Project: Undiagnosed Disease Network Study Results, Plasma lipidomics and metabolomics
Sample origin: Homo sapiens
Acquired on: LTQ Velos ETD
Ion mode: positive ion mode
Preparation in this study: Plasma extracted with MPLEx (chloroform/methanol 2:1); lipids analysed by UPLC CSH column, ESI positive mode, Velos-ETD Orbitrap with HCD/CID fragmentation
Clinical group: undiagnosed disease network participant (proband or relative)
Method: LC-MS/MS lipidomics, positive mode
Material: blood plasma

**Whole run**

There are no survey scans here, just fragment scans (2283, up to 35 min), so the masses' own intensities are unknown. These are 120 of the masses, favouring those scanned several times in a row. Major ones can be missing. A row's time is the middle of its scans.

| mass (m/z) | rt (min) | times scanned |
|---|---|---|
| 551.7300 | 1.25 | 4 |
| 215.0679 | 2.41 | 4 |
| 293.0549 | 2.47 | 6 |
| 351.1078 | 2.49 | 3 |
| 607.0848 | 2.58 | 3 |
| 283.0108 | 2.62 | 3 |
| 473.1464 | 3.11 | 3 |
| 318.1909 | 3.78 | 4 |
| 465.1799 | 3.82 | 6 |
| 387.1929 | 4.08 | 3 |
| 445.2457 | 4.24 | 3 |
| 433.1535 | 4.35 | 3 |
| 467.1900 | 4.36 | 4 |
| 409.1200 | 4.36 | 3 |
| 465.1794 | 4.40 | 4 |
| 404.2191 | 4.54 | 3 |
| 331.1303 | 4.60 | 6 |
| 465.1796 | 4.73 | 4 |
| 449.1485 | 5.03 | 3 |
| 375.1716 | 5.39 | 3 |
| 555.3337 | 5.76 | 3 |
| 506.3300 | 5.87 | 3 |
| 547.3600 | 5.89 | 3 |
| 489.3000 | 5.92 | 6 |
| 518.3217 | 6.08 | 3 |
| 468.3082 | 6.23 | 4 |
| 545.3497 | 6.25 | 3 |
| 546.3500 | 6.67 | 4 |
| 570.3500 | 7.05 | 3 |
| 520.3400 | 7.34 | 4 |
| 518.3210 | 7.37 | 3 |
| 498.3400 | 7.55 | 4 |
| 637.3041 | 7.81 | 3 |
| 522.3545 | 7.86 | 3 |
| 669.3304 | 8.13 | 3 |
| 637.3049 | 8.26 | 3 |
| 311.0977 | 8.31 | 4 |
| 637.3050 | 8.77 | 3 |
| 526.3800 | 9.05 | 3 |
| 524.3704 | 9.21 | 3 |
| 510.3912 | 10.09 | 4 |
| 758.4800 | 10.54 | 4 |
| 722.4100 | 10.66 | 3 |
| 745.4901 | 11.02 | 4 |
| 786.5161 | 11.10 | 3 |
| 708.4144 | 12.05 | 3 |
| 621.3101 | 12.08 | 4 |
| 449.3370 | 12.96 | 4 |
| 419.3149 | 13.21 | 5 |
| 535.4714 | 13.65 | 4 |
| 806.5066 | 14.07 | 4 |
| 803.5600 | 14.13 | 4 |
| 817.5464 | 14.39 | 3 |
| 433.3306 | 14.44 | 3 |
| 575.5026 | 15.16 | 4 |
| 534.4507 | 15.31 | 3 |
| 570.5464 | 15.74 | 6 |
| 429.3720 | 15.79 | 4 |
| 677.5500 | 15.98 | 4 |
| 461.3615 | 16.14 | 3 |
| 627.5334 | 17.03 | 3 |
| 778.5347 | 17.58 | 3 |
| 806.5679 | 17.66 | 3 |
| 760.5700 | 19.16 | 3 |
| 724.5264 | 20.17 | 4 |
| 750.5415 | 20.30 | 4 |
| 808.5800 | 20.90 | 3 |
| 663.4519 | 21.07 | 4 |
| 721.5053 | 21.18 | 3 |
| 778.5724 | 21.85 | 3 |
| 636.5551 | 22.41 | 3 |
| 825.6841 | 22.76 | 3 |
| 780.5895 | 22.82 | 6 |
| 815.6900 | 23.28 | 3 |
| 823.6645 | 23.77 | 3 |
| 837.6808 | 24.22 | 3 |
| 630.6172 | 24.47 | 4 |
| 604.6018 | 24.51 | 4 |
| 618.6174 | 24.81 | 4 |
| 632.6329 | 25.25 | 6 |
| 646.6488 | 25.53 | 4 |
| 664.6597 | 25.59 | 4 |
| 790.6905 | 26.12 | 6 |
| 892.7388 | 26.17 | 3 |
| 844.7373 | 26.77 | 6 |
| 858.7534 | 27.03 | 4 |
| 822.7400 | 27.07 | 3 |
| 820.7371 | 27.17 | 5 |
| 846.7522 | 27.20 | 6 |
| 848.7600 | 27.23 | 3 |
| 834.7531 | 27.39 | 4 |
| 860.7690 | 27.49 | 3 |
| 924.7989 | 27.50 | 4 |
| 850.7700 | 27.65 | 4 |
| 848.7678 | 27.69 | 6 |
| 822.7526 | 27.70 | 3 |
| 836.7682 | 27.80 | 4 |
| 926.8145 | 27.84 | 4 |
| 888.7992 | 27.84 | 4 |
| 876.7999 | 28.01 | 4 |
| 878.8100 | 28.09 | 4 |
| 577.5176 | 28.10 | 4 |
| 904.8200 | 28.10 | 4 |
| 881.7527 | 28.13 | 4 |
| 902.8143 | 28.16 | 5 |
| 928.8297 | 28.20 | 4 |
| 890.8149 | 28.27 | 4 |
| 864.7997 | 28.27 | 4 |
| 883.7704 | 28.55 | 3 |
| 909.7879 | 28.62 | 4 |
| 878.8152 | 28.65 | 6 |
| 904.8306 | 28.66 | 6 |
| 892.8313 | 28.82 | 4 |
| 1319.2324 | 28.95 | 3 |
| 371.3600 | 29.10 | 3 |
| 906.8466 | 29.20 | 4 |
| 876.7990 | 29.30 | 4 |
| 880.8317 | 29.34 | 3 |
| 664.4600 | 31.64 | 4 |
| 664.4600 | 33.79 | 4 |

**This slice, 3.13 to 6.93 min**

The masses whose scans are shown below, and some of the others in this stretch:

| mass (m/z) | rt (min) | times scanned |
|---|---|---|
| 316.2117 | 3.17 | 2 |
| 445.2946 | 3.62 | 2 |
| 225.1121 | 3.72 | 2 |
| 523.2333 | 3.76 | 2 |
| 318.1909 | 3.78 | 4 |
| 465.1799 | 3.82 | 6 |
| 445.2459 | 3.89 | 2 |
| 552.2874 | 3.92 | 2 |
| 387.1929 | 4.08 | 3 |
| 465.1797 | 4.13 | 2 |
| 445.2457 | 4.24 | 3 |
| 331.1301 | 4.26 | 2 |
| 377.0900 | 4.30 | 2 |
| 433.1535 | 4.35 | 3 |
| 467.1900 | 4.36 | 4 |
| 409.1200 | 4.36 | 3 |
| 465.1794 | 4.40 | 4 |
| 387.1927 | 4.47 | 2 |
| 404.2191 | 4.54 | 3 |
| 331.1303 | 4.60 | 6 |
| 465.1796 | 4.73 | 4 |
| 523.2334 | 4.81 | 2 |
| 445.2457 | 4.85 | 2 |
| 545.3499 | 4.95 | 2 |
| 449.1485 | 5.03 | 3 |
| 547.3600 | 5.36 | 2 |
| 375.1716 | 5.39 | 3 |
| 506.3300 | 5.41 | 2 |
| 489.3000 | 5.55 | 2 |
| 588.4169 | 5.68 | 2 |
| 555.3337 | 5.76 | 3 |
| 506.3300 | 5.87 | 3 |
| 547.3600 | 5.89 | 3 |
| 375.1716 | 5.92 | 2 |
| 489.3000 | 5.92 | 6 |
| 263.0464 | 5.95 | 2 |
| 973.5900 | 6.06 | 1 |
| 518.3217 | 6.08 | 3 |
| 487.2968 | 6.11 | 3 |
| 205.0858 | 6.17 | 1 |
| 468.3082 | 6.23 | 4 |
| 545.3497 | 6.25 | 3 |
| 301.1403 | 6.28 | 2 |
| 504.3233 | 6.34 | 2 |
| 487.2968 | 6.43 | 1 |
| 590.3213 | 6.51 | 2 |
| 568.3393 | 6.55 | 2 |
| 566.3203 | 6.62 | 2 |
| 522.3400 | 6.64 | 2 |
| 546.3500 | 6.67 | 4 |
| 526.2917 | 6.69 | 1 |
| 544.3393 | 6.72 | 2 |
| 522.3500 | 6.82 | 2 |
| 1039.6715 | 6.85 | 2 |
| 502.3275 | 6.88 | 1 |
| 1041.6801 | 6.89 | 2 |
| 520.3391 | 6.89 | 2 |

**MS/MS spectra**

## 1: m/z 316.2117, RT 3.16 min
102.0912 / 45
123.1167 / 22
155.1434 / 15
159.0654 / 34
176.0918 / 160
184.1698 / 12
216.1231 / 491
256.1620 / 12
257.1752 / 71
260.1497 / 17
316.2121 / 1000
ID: Likely formula C16H29NO5 ([M+H]+, ion C16H30NO5+). Estimated probability 0.77.
Candidates for C16H29NO5 [M+H]+, with the chance of each:
- COC(=O)CCC(=O)OCCN1C(C)(C)CC(O)CC1(C)C 0.37
- C=C(CC(=O)OC)OOCCN1C(C)(C)CC(O)CC1(C)C 0.17
- none of these 0.46
Annotated peaks:
- m/z 316.2121 precursor
- m/z 257.1752 C14H25O4+ (loss of C2H5NO)
- m/z 216.1231 C10H18NO4+
- m/z 176.0918 C7H14NO4+
- m/z 159.0654 C7H11O4+
- m/z 123.1167 C9H15+
- m/z 102.0912 C5H12NO+

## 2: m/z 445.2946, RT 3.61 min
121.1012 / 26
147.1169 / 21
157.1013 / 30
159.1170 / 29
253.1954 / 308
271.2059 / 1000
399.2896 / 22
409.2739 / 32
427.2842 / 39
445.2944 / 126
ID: Likely formula C27H40O5 ([M+H]+, ion C27H41O5+). Estimated probability 0.94. Likely class: Steroids and steroid derivatives.
Annotated peaks:
- m/z 445.2944 precursor
- m/z 271.2059 C19H27O+
- m/z 253.1954 C19H25+

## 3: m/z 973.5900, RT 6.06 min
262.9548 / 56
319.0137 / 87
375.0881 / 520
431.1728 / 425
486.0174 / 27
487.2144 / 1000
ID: Tentative composition C58H87O8P2+. This scan alone may not settle the call. Estimated probability 0.79.
Annotated peaks:
- m/z 487.2144 C27H37O4P2+
- m/z 431.1728 C20H33O6P2+
- m/z 319.0137 C11H13O7P2+

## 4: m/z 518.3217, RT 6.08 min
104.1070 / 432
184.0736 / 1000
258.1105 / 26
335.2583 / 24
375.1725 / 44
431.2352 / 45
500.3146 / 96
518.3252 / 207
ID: Level 3: LPC 18:3 | C26H48NO7P | [M+H]+.
Annotated peaks:
- m/z 518.3252 precursor
- m/z 500.3146 C26H47NO6P+ (loss of H2O)
- m/z 184.0736 C5H15NO4P+
- m/z 104.1070 C5H14NO+

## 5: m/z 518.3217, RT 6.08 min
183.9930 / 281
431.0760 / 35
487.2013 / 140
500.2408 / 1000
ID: The ion is C26H49NO7P+. This scan alone may not settle the call. Some main peaks are unassigned, so the spectrum may be mixed.

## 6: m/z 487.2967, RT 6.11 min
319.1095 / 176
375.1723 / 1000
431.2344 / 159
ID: [M+H]+ of C29H43O4P; best candidate, uncertain: CC(C)(C)c1cc2c(c(C(C)(C)C)c1)OP(=O)(O)Oc1c(cc(C(C)(C)C)cc1C(C)(C)C)C2. Estimated probability 0.54. Likely class: Organic phosphoric acids and derivatives.
Candidates for C29H43O4P [M+H]+, with the chance of each:
- CC(C)(C)c1cc2c(c(C(C)(C)C)c1)OP(=O)(O)Oc1c(cc(C(C)(C)C)cc1C(C)(C)C)C2 0.54
- CC(C)(C)c1ccc2c(C(C)(C)C)c1Cc1c(C(C)(C)C)ccc(c1C(C)(C)C)OP(=O)(O)O2 0.04
- COP1(=O)Oc2c(cc(C(C)(C)C)cc2C(C)(C)C)-c2cc(C(C)(C)C)cc(C(C)(C)C)c2O1 0.04
- CC(C)(C)c1cc2c(c(C(C)(C)C)c1)Cc1c(cc(C(C)(C)C)cc1C(C)(C)C)OP(=O)(O)O2 0.04
- none of these 0.34
Annotated peaks:
- m/z 431.2344 C25H36O4P+ (loss of C4H8)
- m/z 375.1723 C21H28O4P+
- m/z 319.1095 C17H20O4P+

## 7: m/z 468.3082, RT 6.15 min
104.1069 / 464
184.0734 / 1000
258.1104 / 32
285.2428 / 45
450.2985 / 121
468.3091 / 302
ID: lysophosphatidylcholine; LPC 14:0; C22H46NO7P; [M+H]+.
Annotated peaks:
- m/z 468.3091 precursor
- m/z 450.2985 C22H45NO6P+ (loss of H2O)
- m/z 285.2428 C17H33O3+
- m/z 184.0734 C5H15NO4P+
- m/z 104.1069 C5H14NO+

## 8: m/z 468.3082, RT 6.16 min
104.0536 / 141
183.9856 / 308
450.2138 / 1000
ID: The ion is C22H47NO7P+. This scan alone may not settle the call. Some main peaks are unassigned, so the spectrum may be mixed.

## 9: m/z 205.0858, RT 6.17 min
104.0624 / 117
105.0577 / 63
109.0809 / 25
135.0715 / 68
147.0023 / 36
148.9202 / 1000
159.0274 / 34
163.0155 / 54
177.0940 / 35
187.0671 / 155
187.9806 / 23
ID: Tentative composition C12H13O3+. This scan alone may not settle the call. Some main peaks are unassigned, so the spectrum may be mixed.

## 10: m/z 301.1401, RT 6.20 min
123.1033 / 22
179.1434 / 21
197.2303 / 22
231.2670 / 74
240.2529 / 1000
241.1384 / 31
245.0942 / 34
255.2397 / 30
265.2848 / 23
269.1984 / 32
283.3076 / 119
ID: The ion is C16H22NaO4+. Another ion of the same compound would help confirm this. Some main peaks are unassigned, so the spectrum may be mixed.

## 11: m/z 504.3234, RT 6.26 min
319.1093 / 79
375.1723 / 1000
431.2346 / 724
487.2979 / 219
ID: Tentative composition C29H47NO4P+. Estimated probability 0.59.
Candidates for C29H43O4P [M+NH4]+, with the chance of each:
- CC(C)(C)c1cc2c(c(C(C)(C)C)c1)OP(=O)(O)Oc1c(cc(C(C)(C)C)cc1C(C)(C)C)C2 0.47
- none of these 0.53
Annotated peaks:
- m/z 487.2979 C29H44O4P+ (loss of NH3)
- m/z 431.2346 C25H36O4P+ (loss of C4H11N)
- m/z 375.1723 C21H28O4P+
- m/z 319.1093 C17H20O4P+

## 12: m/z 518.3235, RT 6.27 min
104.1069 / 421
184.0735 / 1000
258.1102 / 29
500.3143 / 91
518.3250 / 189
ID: Fragments are those of a lysophosphatidylcholine. Mass fits LPC 18:3, C26H48NO7P, as [M+H]+.
Annotated peaks:
- m/z 518.3250 precursor
- m/z 500.3143 C26H47NO6P+ (loss of H2O)
- m/z 184.0735 C5H15NO4P+
- m/z 104.1069 C5H14NO+

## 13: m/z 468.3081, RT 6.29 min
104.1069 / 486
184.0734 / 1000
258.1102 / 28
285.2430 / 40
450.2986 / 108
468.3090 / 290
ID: Lipid: LPC 14:0 (C22H46NO7P, [M+H]+). The spectrum gives chain length, not branching or attachment site.
Annotated peaks:
- m/z 468.3090 precursor
- m/z 450.2986 C22H45NO6P+ (loss of H2O)
- m/z 285.2430 C17H33O3+
- m/z 184.0734 C5H15NO4P+
- m/z 104.1069 C5H14NO+

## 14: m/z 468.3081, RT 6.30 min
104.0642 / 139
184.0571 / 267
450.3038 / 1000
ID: The ion is C22H47NO7P+. This scan alone may not settle the call.

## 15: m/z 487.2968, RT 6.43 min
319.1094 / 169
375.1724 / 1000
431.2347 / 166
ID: [M+H]+ of C29H43O4P; best candidate, uncertain: CC(C)(C)c1cc2c(c(C(C)(C)C)c1)OP(=O)(O)Oc1c(cc(C(C)(C)C)cc1C(C)(C)C)C2. Estimated probability 0.53.
Candidates for C29H43O4P [M+H]+, with the chance of each:
- CC(C)(C)c1cc2c(c(C(C)(C)C)c1)OP(=O)(O)Oc1c(cc(C(C)(C)C)cc1C(C)(C)C)C2 0.53
- CC(C)(C)c1ccc2c(C(C)(C)C)c1Cc1c(C(C)(C)C)ccc(c1C(C)(C)C)OP(=O)(O)O2 0.04
- COP1(=O)Oc2c(cc(C(C)(C)C)cc2C(C)(C)C)-c2cc(C(C)(C)C)cc(C(C)(C)C)c2O1 0.04
- CC(C)(C)c1cc2c(c(C(C)(C)C)c1)Cc1c(cc(C(C)(C)C)cc1C(C)(C)C)OP(=O)(O)O2 0.04
- none of these 0.35
Annotated peaks:
- m/z 431.2347 C25H36O4P+ (loss of C4H8)
- m/z 375.1724 C21H28O4P+
- m/z 319.1094 C17H20O4P+

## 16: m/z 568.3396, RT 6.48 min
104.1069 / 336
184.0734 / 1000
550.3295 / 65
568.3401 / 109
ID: LPC 22:6, C30H50NO7P, [M+H]+; lysophosphatidylcholine by its class-specific fragments.
Annotated peaks:
- m/z 568.3401 precursor
- m/z 550.3295 C30H49NO6P+ (loss of H2O)
- m/z 184.0734 C5H15NO4P+
- m/z 104.1069 C5H14NO+

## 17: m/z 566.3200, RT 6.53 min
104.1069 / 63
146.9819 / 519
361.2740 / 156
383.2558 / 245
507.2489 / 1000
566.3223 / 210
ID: Probably LPC 20:4, C28H50NO7P, as [M+Na]+. Estimated probability 0.85.
Annotated peaks:
- m/z 566.3223 precursor
- m/z 507.2489 C25H41NaO7P+ (loss of C3H9N)
- m/z 361.2740 C23H37O3+
- m/z 146.9819 C2H5NaO4P+
- m/z 104.1069 C5H14NO+

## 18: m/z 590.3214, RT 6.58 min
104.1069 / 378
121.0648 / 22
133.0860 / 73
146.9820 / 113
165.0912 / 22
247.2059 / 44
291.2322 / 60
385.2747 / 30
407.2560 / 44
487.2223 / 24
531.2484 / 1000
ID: Appears at about the same time as scan 16, and together they fit one molecule, C30H50NO7P, as [M+H]+ there and [M+Na]+ here. Tentatively the lipid LPC 22:6 (C30H50NO7P, [M+Na]+). Estimated probability 0.64.
Annotated peaks:
- m/z 531.2484 C27H41NaO7P+ (loss of C3H9N)
- m/z 291.2322 C19H31O2+
- m/z 247.2059 C17H27O+
- m/z 146.9820 C2H5NaO4P+
- m/z 104.1069 C5H14NO+

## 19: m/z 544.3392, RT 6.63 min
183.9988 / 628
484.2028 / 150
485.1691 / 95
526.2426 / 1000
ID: The ion is C28H51NO7P+. This scan alone may not settle the call. Some main peaks are unassigned, so the spectrum may be mixed.

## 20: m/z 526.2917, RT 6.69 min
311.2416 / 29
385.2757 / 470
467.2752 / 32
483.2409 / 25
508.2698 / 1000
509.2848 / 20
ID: lysophosphatidylethanolamine; LPE 22:6; C27H44NO7P; [M+H]+.

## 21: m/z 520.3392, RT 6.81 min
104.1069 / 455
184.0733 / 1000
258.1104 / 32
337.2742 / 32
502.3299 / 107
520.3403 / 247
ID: Lipid: LPC 18:2 (C26H50NO7P, [M+H]+).
Annotated peaks:
- m/z 520.3403 precursor
- m/z 502.3299 C26H49NO6P+ (loss of H2O)
- m/z 184.0733 C5H15NO4P+
- m/z 104.1069 C5H14NO+

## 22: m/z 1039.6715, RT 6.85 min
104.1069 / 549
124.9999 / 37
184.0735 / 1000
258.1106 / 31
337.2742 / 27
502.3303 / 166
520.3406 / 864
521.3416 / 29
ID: Comes out with scan 21, and together they fit one molecule, C26H50NO7P, as [M+H]+ there and [2M+H]+ here. The ion is then C52H101N2O14P2+.
Annotated peaks:
- m/z 184.0735 C5H15NO4P+
- m/z 104.1069 C5H14NO+

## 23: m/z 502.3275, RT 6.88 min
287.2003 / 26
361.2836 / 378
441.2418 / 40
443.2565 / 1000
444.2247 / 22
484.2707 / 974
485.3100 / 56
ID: Tentative composition C26H49NO6P+. This scan alone may not settle the call.

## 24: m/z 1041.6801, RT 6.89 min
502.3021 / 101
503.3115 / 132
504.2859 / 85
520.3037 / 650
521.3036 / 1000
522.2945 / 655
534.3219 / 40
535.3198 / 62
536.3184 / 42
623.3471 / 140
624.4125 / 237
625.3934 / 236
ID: Tentative composition C52H101N2O14P2+. What was isolated is the M+2 isotope of that ion.

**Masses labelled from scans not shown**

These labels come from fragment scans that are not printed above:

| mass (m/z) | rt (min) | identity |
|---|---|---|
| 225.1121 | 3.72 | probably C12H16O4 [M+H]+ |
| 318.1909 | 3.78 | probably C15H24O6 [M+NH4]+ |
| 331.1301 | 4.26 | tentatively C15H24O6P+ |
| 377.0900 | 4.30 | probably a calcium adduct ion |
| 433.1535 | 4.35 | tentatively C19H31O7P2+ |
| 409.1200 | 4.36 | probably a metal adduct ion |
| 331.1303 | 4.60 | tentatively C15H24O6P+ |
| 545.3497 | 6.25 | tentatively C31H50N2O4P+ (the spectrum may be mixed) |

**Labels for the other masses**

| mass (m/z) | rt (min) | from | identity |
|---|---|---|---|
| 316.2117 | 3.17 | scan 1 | probably C16H29NO5 [M+H]+ |
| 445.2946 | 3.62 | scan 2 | probably C27H40O5 [M+H]+ |
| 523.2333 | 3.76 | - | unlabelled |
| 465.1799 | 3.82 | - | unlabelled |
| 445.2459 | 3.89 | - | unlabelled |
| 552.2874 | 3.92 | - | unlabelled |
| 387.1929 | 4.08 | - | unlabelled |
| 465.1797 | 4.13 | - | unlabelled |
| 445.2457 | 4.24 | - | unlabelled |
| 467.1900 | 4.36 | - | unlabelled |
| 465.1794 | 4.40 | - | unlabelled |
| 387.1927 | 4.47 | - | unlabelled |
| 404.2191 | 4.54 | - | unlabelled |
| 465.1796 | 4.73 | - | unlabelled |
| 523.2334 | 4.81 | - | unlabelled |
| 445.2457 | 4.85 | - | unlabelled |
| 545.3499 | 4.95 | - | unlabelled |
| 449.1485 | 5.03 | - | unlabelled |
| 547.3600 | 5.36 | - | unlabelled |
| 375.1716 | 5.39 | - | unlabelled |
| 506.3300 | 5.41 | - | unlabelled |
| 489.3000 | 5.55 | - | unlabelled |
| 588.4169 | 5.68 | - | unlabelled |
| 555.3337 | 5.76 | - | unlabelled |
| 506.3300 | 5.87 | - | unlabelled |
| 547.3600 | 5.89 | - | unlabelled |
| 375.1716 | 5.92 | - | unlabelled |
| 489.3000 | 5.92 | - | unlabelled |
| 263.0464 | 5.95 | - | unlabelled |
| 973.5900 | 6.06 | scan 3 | tentatively C58H87O8P2+ |
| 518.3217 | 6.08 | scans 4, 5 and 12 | LPC 18:3, C26H48NO7P [M+H]+ |
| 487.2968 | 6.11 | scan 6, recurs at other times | tentatively CC(C)(C)c1cc2c(c(C(C)(C)C)c1)OP(=O)(O)Oc1c(cc(C(C)(C)C)cc1C(C)(C)C)C2, C29H43O4P [M+H]+, usually a lab contaminant (perhaps background, or a peak's tail) |
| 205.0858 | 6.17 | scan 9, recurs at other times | tentatively C12H13O3+ (the spectrum may be mixed) (perhaps background, or a peak's tail) |
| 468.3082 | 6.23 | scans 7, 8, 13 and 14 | LPC 14:0, C22H46NO7P [M+H]+ |
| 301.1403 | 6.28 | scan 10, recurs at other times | probably C16H22NaO4+ (the spectrum may be mixed) (perhaps background, or a peak's tail) |
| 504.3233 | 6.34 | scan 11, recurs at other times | tentatively C29H47NO4P+ (perhaps background, or a peak's tail) |
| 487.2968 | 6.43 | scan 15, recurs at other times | tentatively CC(C)(C)c1cc2c(c(C(C)(C)C)c1)OP(=O)(O)Oc1c(cc(C(C)(C)C)cc1C(C)(C)C)C2, C29H43O4P [M+H]+, usually a lab contaminant (perhaps background, or a peak's tail) |
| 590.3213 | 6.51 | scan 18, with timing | probably [M+Na]+ of the molecule that gives 568.3393 (LPC 22:6) |
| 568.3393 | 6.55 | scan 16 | LPC 22:6, C30H50NO7P [M+H]+ |
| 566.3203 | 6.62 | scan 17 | likely LPC 20:4, C28H50NO7P [M+Na]+ |
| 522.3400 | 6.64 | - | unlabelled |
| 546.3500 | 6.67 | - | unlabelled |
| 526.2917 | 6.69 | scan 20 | LPE 22:6, C27H44NO7P [M+H]+ |
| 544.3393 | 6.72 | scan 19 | probably C28H51NO7P+ (the spectrum may be mixed) |
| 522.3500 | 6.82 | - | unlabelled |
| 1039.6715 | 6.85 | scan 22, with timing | probably [2M+H]+ of the molecule that gives 520.3391 (LPC 18:2) |
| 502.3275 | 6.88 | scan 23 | tentatively C26H49NO6P+ |
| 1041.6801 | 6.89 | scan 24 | perhaps an isotope peak of C52H101N2O14P2+ |
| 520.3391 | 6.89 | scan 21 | LPC 18:2, C26H50NO7P [M+H]+ |

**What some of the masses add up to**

- At 6.55 min, 2 masses probably come from one molecule, LPC 22:6 (C30H50NO7P): 568.3393 [M+H]+ and 590.3213 [M+Na]+.
- At 6.89 min, 2 masses probably come from one molecule, LPC 18:2 (C26H50NO7P): 520.3391 [M+H]+ and 1039.6715 [2M+H]+.